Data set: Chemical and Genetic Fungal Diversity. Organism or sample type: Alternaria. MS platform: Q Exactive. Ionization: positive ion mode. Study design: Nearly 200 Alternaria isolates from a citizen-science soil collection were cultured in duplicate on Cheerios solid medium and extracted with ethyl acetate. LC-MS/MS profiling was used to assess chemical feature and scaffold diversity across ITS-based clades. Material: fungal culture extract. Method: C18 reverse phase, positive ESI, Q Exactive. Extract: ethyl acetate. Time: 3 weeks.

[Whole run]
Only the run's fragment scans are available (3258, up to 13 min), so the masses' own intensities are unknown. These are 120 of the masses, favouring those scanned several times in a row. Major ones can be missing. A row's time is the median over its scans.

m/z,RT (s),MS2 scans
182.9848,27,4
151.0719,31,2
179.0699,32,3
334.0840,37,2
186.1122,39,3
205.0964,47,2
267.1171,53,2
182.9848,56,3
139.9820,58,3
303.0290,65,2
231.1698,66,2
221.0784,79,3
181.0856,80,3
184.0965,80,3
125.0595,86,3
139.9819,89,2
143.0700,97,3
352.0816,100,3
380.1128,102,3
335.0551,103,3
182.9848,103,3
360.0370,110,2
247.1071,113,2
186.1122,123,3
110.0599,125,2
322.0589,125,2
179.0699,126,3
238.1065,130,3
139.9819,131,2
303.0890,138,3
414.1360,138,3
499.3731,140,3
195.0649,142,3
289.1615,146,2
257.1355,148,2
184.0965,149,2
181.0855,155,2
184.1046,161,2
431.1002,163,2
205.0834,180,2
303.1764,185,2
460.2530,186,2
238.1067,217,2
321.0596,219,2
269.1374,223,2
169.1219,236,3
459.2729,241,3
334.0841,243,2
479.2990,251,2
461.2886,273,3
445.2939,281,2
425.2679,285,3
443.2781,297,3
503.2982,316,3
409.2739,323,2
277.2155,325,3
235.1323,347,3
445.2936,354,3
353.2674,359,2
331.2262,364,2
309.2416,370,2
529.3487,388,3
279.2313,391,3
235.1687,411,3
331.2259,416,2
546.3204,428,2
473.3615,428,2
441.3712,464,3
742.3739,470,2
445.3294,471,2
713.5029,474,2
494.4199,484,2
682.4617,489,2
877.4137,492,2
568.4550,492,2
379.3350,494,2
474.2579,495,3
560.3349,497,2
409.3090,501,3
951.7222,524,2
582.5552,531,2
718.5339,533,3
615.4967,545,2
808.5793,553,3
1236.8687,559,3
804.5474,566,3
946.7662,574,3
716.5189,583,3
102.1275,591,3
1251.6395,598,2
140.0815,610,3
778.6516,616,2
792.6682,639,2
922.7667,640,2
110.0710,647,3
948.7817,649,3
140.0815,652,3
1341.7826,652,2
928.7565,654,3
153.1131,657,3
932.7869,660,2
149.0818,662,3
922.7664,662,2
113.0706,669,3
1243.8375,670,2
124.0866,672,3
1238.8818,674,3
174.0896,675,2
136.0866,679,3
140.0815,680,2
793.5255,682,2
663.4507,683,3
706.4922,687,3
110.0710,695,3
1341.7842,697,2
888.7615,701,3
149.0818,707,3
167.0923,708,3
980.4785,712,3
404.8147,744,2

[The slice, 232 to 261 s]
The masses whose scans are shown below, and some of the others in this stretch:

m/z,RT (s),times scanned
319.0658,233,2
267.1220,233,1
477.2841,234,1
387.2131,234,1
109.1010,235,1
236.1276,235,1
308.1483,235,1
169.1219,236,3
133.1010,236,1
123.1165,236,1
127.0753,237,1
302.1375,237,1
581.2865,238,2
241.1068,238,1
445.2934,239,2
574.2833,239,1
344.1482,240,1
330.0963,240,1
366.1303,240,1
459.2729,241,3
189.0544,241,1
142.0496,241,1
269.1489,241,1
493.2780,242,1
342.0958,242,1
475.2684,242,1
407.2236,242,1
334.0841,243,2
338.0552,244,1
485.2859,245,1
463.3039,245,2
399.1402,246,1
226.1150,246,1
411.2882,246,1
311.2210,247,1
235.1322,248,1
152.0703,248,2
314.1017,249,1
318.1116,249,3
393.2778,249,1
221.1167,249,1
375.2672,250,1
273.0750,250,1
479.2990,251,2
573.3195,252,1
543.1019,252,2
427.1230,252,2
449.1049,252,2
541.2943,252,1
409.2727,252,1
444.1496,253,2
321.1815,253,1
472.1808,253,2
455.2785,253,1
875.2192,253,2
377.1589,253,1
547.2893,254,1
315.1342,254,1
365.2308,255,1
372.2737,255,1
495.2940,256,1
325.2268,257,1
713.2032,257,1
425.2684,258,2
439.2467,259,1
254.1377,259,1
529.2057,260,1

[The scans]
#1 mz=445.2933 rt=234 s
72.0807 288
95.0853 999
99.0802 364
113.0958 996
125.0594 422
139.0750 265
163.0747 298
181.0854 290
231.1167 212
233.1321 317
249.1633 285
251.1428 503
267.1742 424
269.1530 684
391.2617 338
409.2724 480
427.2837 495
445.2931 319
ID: Tentative composition C27H41O5+. Confidence 0.78.
Assigned peaks: 95.0853 = C7H11+ | 99.0802 = C6H11O+ | 113.0958 = C7H13O+ | 125.0594 = C7H9O2+ | 139.0750 = C8H11O2+ | 163.0747 = C10H11O2+ | 181.0854 = C10H13O3+ | 231.1167 = C18H15+ | 233.1321 = C18H17+ | 267.1742 = C19H23O+ (C8H18O4 lost) | 269.1530 = C18H21O2+ (C9H20O3 lost) | 391.2617 = C27H35O2+ (3 H2O lost) | 409.2724 = C27H37O3+ (2 H2O lost) | 427.2837 = C27H39O4+ (H2O lost) | 445.2931 = precursor

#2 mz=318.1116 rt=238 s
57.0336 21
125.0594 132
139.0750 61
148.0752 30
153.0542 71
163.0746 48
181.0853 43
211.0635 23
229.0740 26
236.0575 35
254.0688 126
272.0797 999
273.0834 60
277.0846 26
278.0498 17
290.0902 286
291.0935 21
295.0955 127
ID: Low-mass fragments fit 153.0542 C8H9O3+, 125.0594 C7H9O2+. No formula scored well. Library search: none.

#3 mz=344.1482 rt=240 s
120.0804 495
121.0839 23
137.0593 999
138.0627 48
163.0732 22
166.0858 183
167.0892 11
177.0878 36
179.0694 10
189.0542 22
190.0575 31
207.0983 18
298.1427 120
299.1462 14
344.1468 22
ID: Ion C19H22NO5+, likely [M+H]+ of C19H21NO5; structure open. Confidence 0.98. Class: Carboxylic acids and derivatives.
Assigned peaks: 120.0804 = C8H10N+ | 137.0593 = C8H9O2+ | 166.0858 = C9H12NO2+ (C10H10O3 lost) | 298.1427 = C18H20NO3+ (CH2O2 lost) | 344.1468 = precursor

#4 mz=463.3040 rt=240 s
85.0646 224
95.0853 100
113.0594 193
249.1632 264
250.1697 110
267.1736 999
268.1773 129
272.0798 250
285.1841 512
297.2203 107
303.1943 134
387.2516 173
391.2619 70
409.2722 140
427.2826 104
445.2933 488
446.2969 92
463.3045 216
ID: Ion C27H43O6+, likely [M+H]+ of C27H42O6; structure open. Confidence 0.86.
Assigned peaks: 85.0646 = C5H9O+ | 95.0853 = C7H11+ | 113.0594 = C6H9O2+ | 249.1632 = C19H21+ | 285.1841 = C19H25O2+ (C8H18O4 lost) | 297.2203 = C21H29O+ (C6H14O5 lost) | 303.1943 = C19H27O3+ (C8H16O3 lost) | 387.2516 = C24H35O4+ (C3H8O2 lost) | 391.2619 = C27H35O2+ | 409.2722 = C27H37O3+ (3 H2O lost) | 427.2826 = C27H39O4+ (2 H2O lost) | 445.2933 = C27H41O5+ (H2O lost) | 463.3045 = precursor

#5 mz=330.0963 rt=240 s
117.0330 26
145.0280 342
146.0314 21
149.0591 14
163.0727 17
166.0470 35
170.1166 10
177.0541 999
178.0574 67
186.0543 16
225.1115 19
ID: Composition C17H16NO6+; not identified further. Confidence 1.00.
Assigned peaks: 145.0280 = C9H5O2+ (C8H11NO4 lost) | 177.0541 = C10H9O3+ (C7H7NO3 lost)

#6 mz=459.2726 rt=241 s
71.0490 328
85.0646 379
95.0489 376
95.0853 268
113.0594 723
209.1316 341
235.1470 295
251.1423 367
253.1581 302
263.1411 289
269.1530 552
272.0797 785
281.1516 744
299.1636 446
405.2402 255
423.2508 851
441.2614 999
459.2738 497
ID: Composition C27H39O6+; not identified further. Confidence 0.94.
Assigned peaks: 71.0490 = C4H7O+ | 85.0646 = C5H9O+ | 95.0489 = C6H7O+ | 95.0853 = C7H11+ | 113.0594 = C6H9O2+ | 209.1316 = C16H17+ | 235.1470 = C18H19+ | 251.1423 = C18H19O+ | 253.1581 = C18H21O+ | 269.1530 = C18H21O2+ (C9H18O4 lost) | 299.1636 = C19H23O3+ (C8H16O3 lost) | 405.2402 = C27H33O3+ (3 H2O lost) | 423.2508 = C27H35O4+ (2 H2O lost) | 441.2614 = C27H37O5+ (H2O lost) | 459.2738 = precursor

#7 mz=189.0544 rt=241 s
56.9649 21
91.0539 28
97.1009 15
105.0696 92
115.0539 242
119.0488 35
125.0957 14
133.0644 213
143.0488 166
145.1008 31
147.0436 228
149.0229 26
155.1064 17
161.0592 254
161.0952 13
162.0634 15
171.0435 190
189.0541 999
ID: Composition C11H9O3+; not identified further. Confidence 1.00.
Assigned peaks: 91.0539 = C7H7+ (C4H2O3 lost) | 105.0696 = C8H9+ (C3O3 lost) | 115.0539 = C9H7+ (C2H2O3 lost) | 119.0488 = C8H7O+ (C3H2O2 lost) | 133.0644 = C9H9O+ (C2O2 lost) | 143.0488 = C10H7O+ (CH2O2 lost) | 147.0436 = C9H7O2+ (C2H2O lost) | 149.0229 = C8H5O3+ (C3H4 lost) | 161.0592 = C10H9O2+ (CO lost) | 171.0435 = C11H7O2+ (H2O lost) | 189.0541 = precursor

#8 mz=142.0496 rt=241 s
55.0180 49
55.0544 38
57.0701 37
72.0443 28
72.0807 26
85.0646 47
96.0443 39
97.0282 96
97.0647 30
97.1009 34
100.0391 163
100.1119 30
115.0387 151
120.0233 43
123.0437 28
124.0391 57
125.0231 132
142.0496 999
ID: Composition C6H8NO3+; not identified further. Confidence 0.99.
Assigned peaks: 55.0180 = C3H3O+ (C3H5NO2 lost) | 55.0544 = C4H7+ (C2HNO3 lost) | 72.0443 = C3H6NO+ (C3H2O2 lost) | 96.0443 = C5H6NO+ (CH2O2 lost) | 97.0282 = C5H5O2+ (CH3NO lost) | 100.0391 = C4H6NO2+ (C2H2O lost) | 115.0387 = C5H7O3+ (HCN lost) | 124.0391 = C6H6NO2+ (H2O lost) | 125.0231 = C6H5O3+ (NH3 lost) | 142.0496 = precursor

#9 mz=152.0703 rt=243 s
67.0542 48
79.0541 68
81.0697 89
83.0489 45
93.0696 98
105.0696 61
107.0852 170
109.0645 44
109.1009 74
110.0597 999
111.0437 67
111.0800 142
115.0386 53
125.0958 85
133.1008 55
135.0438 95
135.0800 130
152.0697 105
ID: Ion C8H10NO2+, likely [M+H]+ of C8H9NO2; structure open. Confidence 0.78.
Chance of each structure for C8H9NO2 [M+H]+: Acetaminophen, CC(=O)Nc1ccc(O)cc1: 0.17 | 3-Acetamidophenol, CC(=O)Nc1cccc(O)c1: 0.08 | something else: 0.75
Assigned peaks: 67.0542 = C5H7+ (C3H3NO2 lost) | 79.0541 = C6H7+ (C2H3NO2 lost) | 81.0697 = C6H9+ (C2HNO2 lost) | 83.0489 = C5H7O+ (C3H3NO lost) | 93.0696 = C7H9+ (CHNO2 lost) | 109.0645 = C7H9O+ (HNCO lost) | 110.0597 = C6H8NO+ (C2H2O lost) | 111.0437 = C6H7O2+ (C2H3N lost) | 135.0438 = C8H7O2+ (NH3 lost) | 152.0697 = precursor

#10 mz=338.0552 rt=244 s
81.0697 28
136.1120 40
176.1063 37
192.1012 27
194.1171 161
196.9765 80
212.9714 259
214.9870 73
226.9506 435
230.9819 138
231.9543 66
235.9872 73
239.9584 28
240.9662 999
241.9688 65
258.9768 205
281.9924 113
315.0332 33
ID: Reads as inorganic or metal-containing ion. Confidence 0.80.

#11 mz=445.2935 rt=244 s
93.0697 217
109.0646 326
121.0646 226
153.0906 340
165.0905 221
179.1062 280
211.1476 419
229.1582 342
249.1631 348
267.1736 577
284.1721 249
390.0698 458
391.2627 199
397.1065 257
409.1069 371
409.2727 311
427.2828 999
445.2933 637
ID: Ion C27H41O5+, likely [M+H]+ of C27H40O5; structure open. Confidence 0.78.
Assigned peaks: 93.0697 = C7H9+ | 109.0646 = C7H9O+ | 121.0646 = C8H9O+ | 153.0906 = C9H13O2+ | 165.0905 = C10H13O2+ | 179.1062 = C11H15O2+ | 211.1476 = C16H19+ | 229.1582 = C16H21O+ | 267.1736 = C19H23O+ (C8H18O4 lost) | 391.2627 = C27H35O2+ (3 H2O lost) | 409.2727 = C27H37O3+ (2 H2O lost) | 427.2828 = C27H39O4+ (H2O lost) | 445.2933 = precursor

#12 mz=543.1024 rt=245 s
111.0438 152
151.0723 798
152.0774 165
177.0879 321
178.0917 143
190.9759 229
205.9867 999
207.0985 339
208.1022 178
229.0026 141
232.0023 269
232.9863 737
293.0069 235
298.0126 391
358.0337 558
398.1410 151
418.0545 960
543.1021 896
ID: Low-mass fragments fit 111.0438 C6H7O2+. Formula candidates: C23H24N2NaO10S+ 0.24. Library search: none.

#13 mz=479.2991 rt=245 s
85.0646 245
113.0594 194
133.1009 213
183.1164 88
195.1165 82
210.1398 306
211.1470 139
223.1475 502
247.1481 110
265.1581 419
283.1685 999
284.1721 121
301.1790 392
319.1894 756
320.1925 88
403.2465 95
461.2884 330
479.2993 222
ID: Ion C27H43O7+, likely [M+H]+ of C27H42O7; structure open. Confidence 0.99. Class: Steroids and steroid derivatives.
Assigned peaks: 85.0646 = C5H9O+ | 113.0594 = C6H9O2+ | 133.1009 = C10H13+ | 183.1164 = C14H15+ | 195.1165 = C15H15+ | 210.1398 = C16H18+• | 211.1470 = C16H19+ | 223.1475 = C17H19+ | 247.1481 = C19H19+ | 301.1790 = C19H25O3+ (C8H18O4 lost) | 319.1894 = C19H27O4+ (C8H16O3 lost) | 403.2465 = C24H35O5+ (C3H8O2 lost) | 461.2884 = C27H41O6+ (H2O lost) | 479.2993 = precursor

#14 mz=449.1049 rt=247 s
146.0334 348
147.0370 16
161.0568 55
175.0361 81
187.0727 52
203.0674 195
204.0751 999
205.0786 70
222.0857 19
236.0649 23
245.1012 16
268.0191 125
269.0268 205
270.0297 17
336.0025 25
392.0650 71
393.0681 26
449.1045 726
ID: Tentative composition C20H26NaO6S2+. This scan alone may not settle the call. Confidence 0.72.
Assigned peaks: 146.0334 = C7H7NaO2+• | 161.0568 = C8H10NaO2+ | 175.0361 = C8H8NaO3+ | 187.0727 = C10H12NaO2+ | 203.0674 = C10H12NaO3+ | 204.0751 = C10H13NaO3+• | 268.0191 = C10H13NaO3S2+• | 269.0268 = C10H14NaO3S2+ (C10H12O3 lost) | 449.1045 = precursor

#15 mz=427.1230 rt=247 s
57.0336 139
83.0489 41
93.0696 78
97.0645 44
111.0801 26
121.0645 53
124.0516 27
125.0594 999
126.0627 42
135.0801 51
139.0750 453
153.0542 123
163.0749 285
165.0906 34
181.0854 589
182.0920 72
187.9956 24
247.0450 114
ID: Tentative composition C20H27O6S2+. Another ion of the same compound would help confirm this. Confidence 0.67.
Assigned peaks: 57.0336 = C3H5O+ | 83.0489 = C5H7O+ | 93.0696 = C7H9+ | 97.0645 = C6H9O+ | 121.0645 = C8H9O+ | 125.0594 = C7H9O2+ | 135.0801 = C9H11O+ | 139.0750 = C8H11O2+ | 153.0542 = C8H9O3+ | 163.0749 = C10H11O2+ | 181.0854 = C10H13O3+ | 247.0450 = C10H15O3S2+ (C10H12O3 lost)

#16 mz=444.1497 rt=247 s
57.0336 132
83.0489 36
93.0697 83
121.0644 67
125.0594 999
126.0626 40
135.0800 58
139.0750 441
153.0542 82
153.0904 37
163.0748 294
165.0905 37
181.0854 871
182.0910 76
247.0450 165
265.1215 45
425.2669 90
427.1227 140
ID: Tentative composition C20H30NO6S2+. Another ion of the same compound would help confirm this. Confidence 0.57.
Assigned peaks: 57.0336 = C3H5O+ | 93.0697 = C7H9+ | 121.0644 = C8H9O+ | 125.0594 = C7H9O2+ | 135.0800 = C9H11O+ | 139.0750 = C8H11O2+ | 153.0542 = C8H9O3+ | 163.0748 = C10H11O2+ | 181.0854 = C10H13O3+ | 247.0450 = C10H15O3S2+ (C10H15NO3 lost) | 265.1215 = C18H17O2+ | 427.1227 = C20H27O6S2+ (NH3 lost)

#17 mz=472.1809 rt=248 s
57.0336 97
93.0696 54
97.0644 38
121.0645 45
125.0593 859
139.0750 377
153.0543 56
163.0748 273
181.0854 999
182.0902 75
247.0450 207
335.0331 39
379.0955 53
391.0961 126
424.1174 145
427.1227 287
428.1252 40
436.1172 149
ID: Precursor loses C2H7N to 427.1227. Low-mass fragments fit 153.0543 C8H9O3+, 125.0593 C7H9O2+, 93.0696 C7H9+, 57.0336 C3H5O+. Formula candidates: C21H30NO11+ 0.44. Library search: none.

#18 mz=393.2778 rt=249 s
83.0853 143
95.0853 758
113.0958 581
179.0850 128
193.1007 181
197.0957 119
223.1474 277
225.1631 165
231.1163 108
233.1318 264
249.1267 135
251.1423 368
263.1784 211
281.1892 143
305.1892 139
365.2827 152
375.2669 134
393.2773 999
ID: Formula only (level 4): ion C27H37O2+; adduct uncertain.
Assigned peaks: 83.0853 = C6H11+ | 95.0853 = C7H11+ | 113.0958 = C7H13O+ | 179.0850 = C14H11+ | 193.1007 = C15H13+ | 197.0957 = C14H13O+ (C13H24O lost) | 223.1474 = C17H19+ (C10H18O2 lost) | 225.1631 = C17H21+ (C10H16O2 lost) | 233.1318 = C18H17+ (C9H20O2 lost) | 249.1267 = C18H17O+ (C9H20O lost) | 251.1423 = C18H19O+ (C9H18O lost) | 263.1784 = C20H23+ (C7H14O2 lost) | 281.1892 = C20H25O+ (C7H12O lost) | 305.1892 = C22H25O+ (C5H12O lost) | 365.2827 = C26H37O+ (CO lost) | 375.2669 = C27H35O+ (H2O lost) | 393.2773 = precursor

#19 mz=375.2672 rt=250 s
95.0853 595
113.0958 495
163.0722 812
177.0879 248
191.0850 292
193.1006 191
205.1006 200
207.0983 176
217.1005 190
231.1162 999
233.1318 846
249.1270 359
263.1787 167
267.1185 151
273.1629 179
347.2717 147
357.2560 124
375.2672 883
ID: Tentative composition C27H35O+. Confidence 0.60.
Assigned peaks: 95.0853 = C7H11+ | 113.0958 = C7H13O+ | 191.0850 = C15H11+ (C12H24O lost) | 193.1006 = C15H13+ (C12H22O lost) | 205.1006 = C16H13+ (C11H22O lost) | 217.1005 = C17H13+ (C10H22O lost) | 231.1162 = C18H15+ (C9H20O lost) | 233.1318 = C18H17+ (C9H18O lost) | 249.1270 = C18H17O+ (C9H18 lost) | 263.1787 = C20H23+ (C7H12O lost) | 273.1629 = C21H21+ (C6H14O lost) | 347.2717 = C26H35+ (CO lost) | 357.2560 = C27H33+ (H2O lost) | 375.2672 = precursor

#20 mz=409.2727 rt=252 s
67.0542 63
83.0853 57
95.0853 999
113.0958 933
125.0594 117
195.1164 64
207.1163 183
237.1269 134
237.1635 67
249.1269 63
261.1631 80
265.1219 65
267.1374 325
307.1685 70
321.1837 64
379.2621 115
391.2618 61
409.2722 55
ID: Composition C27H37O3+; not identified further. Confidence 0.98.
Assigned peaks: 67.0542 = C5H7+ | 83.0853 = C6H11+ | 95.0853 = C7H11+ | 113.0958 = C7H13O+ | 125.0594 = C7H9O2+ | 195.1164 = C15H15+ | 207.1163 = C16H15+ | 237.1269 = C17H17O+ (C10H20O2 lost) | 237.1635 = C18H21+ (C9H16O3 lost) | 249.1269 = C18H17O+ (C9H20O2 lost) | 261.1631 = C20H21+ (C7H16O3 lost) | 265.1219 = C18H17O2+ (C9H20O lost) | 267.1374 = C18H19O2+ (C9H18O lost) | 307.1685 = C21H23O2+ (C6H14O lost) | 321.1837 = C22H25O2+ (C5H12O lost) | 379.2621 = C26H35O2+ (CH2O lost) | 391.2618 = C27H35O2+ (H2O lost) | 409.2722 = precursor

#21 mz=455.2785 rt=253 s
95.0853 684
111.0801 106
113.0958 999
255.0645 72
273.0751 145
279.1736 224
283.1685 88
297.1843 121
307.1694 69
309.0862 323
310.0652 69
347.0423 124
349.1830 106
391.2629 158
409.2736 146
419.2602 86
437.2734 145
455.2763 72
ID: Composition C28H39O5+; not identified further. Confidence 0.93.
Assigned peaks: 95.0853 = C7H11+ | 111.0801 = C7H11O+ | 113.0958 = C7H13O+ | 255.0645 = C15H11O4+ | 273.0751 = C15H13O5+ (C13H26 lost) | 279.1736 = C20H23O+ (C8H16O4 lost) | 283.1685 = C19H23O2+ (C9H16O3 lost) | 297.1843 = C20H25O2+ (C8H14O3 lost) | 307.1694 = C21H23O2+ (C7H16O3 lost) | 391.2629 = C27H35O2+ (CH2O2 + H2O lost) | 409.2736 = C27H37O3+ (CH2O2 lost) | 455.2763 = precursor

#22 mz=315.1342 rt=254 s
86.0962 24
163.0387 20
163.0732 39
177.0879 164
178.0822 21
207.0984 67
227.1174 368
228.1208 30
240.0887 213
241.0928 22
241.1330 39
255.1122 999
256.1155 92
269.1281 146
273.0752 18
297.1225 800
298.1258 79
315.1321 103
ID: Ion C17H19N2O4+, likely [M+H]+ of C17H18N2O4; structure open. Confidence 0.96.
Assigned peaks: 227.1174 = C14H15N2O+ (C3H4O3 lost) | 240.0887 = C14H12N2O2+• | 255.1122 = C15H15N2O2+ (C2H4O2 lost) | 269.1281 = C16H17N2O2+ (CH2O2 lost) | 297.1225 = C17H17N2O3+ (H2O lost) | 315.1321 = precursor

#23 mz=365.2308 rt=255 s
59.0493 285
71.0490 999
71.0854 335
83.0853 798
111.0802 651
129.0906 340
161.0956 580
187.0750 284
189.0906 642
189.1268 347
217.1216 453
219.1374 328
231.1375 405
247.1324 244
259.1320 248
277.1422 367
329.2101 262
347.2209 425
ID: Composition C21H33O5+; not identified further. Confidence 0.91.
Assigned peaks: 59.0493 = C3H7O+ | 71.0490 = C4H7O+ | 71.0854 = C5H11+ | 83.0853 = C6H11+ | 111.0802 = C7H11O+ | 129.0906 = C7H13O2+ | 161.0956 = C11H13O+ | 187.0750 = C12H11O2+ | 189.0906 = C12H13O2+ (C9H20O3 lost) | 189.1268 = C13H17O+ (C8H16O4 lost) | 217.1216 = C14H17O2+ (C7H16O3 lost) | 219.1374 = C14H19O2+ (C7H14O3 lost) | 231.1375 = C15H19O2+ (C6H14O3 lost) | 247.1324 = C15H19O3+ (C6H14O2 lost) | 277.1422 = C16H21O4+ (C5H12O lost) | 329.2101 = C21H29O3+ (2 H2O lost) | 347.2209 = C21H31O4+ (H2O lost)

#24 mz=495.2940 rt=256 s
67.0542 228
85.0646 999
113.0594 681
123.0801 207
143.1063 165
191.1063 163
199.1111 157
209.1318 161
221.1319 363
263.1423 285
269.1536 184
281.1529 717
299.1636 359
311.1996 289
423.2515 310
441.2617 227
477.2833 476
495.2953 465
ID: Ion C27H43O8+, likely [M+H]+ of C27H42O8; structure open. Confidence 0.93.
Assigned peaks: 67.0542 = C5H7+ | 85.0646 = C5H9O+ | 113.0594 = C6H9O2+ | 123.0801 = C8H11O+ | 143.1063 = C8H15O2+ | 191.1063 = C12H15O2+ | 199.1111 = C14H15O+ | 209.1318 = C16H17+ | 221.1319 = C17H17+ | 263.1423 = C19H19O+ | 269.1536 = C18H21O2+ | 423.2515 = C27H35O4+ | 441.2617 = C27H37O5+ (3 H2O lost) | 477.2833 = C27H41O7+ (H2O lost) | 495.2953 = precursor

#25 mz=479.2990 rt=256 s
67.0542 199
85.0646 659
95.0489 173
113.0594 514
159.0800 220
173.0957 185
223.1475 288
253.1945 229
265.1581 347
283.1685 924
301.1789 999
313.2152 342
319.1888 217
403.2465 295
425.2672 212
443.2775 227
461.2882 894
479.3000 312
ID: Ion C27H43O7+, likely [M+H]+ of C27H42O7; structure open. Confidence 0.95.
Assigned peaks: 67.0542 = C5H7+ | 85.0646 = C5H9O+ | 95.0489 = C6H7O+ | 113.0594 = C6H9O2+ | 159.0800 = C11H11O+ | 173.0957 = C12H13O+ | 223.1475 = C17H19+ | 253.1945 = C19H25+ | 301.1789 = C19H25O3+ (C8H18O4 lost) | 313.2152 = C21H29O2+ (C6H14O5 lost) | 319.1888 = C19H27O4+ (C8H16O3 lost) | 403.2465 = C24H35O5+ (C3H8O2 lost) | 425.2672 = C27H37O4+ (3 H2O lost) | 443.2775 = C27H39O5+ (2 H2O lost) | 461.2882 = C27H41O6+ (H2O lost) | 479.3000 = precursor

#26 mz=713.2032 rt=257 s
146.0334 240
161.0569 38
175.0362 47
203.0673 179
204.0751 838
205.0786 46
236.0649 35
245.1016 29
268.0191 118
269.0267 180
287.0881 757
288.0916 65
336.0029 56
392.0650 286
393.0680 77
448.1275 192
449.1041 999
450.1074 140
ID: No formula scored well. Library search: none.

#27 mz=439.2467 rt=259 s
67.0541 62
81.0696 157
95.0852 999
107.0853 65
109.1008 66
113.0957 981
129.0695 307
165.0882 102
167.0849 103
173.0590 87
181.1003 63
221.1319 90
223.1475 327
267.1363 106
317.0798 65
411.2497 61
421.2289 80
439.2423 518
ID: Formula candidates: C27H35O5+ 0.73. Under C27H35O5+: fragments: 223.1475 C17H19+, 221.1319 C17H17+, 181.1003 C14H13+, 173.0590 C11H9O2+, 167.0849 C13H11+, 129.0695 C10H9+, 113.0957 C7H13O+, 109.1008 C8H13+, 107.0853 C8H11+, 95.0852 C7H11+, 81.0696 C6H9+, 67.0541 C5H7+. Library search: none.

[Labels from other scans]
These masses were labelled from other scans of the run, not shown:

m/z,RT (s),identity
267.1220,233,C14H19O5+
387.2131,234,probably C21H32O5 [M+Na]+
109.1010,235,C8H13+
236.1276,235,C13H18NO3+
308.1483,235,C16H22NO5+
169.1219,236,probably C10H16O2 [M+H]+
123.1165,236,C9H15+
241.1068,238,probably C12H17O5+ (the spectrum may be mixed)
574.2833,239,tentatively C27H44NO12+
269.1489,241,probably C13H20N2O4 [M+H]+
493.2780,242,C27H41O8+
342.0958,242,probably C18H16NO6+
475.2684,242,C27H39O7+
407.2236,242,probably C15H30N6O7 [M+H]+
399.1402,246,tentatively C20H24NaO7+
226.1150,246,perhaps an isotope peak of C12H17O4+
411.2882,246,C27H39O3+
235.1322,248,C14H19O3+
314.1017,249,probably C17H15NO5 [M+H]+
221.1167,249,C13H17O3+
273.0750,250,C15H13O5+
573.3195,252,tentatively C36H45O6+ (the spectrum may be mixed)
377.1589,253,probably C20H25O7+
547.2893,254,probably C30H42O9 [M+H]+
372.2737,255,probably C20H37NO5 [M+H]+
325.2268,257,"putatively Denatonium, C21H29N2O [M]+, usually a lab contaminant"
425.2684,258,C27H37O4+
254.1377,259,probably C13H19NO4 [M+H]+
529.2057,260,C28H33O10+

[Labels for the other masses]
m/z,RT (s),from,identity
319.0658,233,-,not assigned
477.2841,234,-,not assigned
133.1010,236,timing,probably [M+H-2H2O]+ of the molecule that gives 169.1219 (C10H16O2)
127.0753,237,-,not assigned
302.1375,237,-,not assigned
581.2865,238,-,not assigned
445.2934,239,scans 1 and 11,probably C27H40O5 [M+H]+
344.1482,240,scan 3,probably C19H21NO5 [M+H]+
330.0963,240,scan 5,C17H16NO6+
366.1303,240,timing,probably [M+Na]+ of the molecule that gives 344.1482 (C19H21NO5)
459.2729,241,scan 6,C27H39O6+
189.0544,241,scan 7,C11H9O3+
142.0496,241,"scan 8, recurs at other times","C6H8NO3+ (perhaps background, or a peak's tail)"
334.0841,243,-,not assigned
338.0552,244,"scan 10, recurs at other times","probably an inorganic or metal-containing ion (perhaps background, or a peak's tail)"
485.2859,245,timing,probably [M+Na]+ of the molecule that gives 463.3039 (C27H42O6)
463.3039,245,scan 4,probably C27H42O6 [M+H]+
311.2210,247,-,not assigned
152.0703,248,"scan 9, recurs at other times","probably C8H9NO2 [M+H]+ (perhaps background, or a peak's tail)"
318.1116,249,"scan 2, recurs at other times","not assigned (perhaps background, or a peak's tail)"
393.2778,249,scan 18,C27H37O2+
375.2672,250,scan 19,tentatively C27H35O+
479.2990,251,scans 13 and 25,probably C27H42O7 [M+H]+
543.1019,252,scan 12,not assigned
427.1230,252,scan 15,tentatively C20H27O6S2+
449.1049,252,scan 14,tentatively C20H26NaO6S2+
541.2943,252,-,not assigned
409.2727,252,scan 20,C27H37O3+
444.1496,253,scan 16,tentatively C20H30NO6S2+
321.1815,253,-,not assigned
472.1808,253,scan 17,not assigned
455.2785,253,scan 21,C28H39O5+
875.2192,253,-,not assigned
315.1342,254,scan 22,probably C17H18N2O4 [M+H]+
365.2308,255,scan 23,C21H33O5+
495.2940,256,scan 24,probably C27H42O8 [M+H]+
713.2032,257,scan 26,not assigned
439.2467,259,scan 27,not assigned

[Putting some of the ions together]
- At 236 s, 2 masses probably come from one molecule, C10H16O2: 169.1219 [M+H]+ and 133.1010 [M+H-2H2O]+.
- At 240 s, 2 masses probably come from one molecule, C19H21NO5: 344.1482 [M+H]+ and 366.1303 [M+Na]+.
- At 245 s, 2 masses probably come from one molecule, C27H42O6: 463.3039 [M+H]+ and 485.2859 [M+Na]+.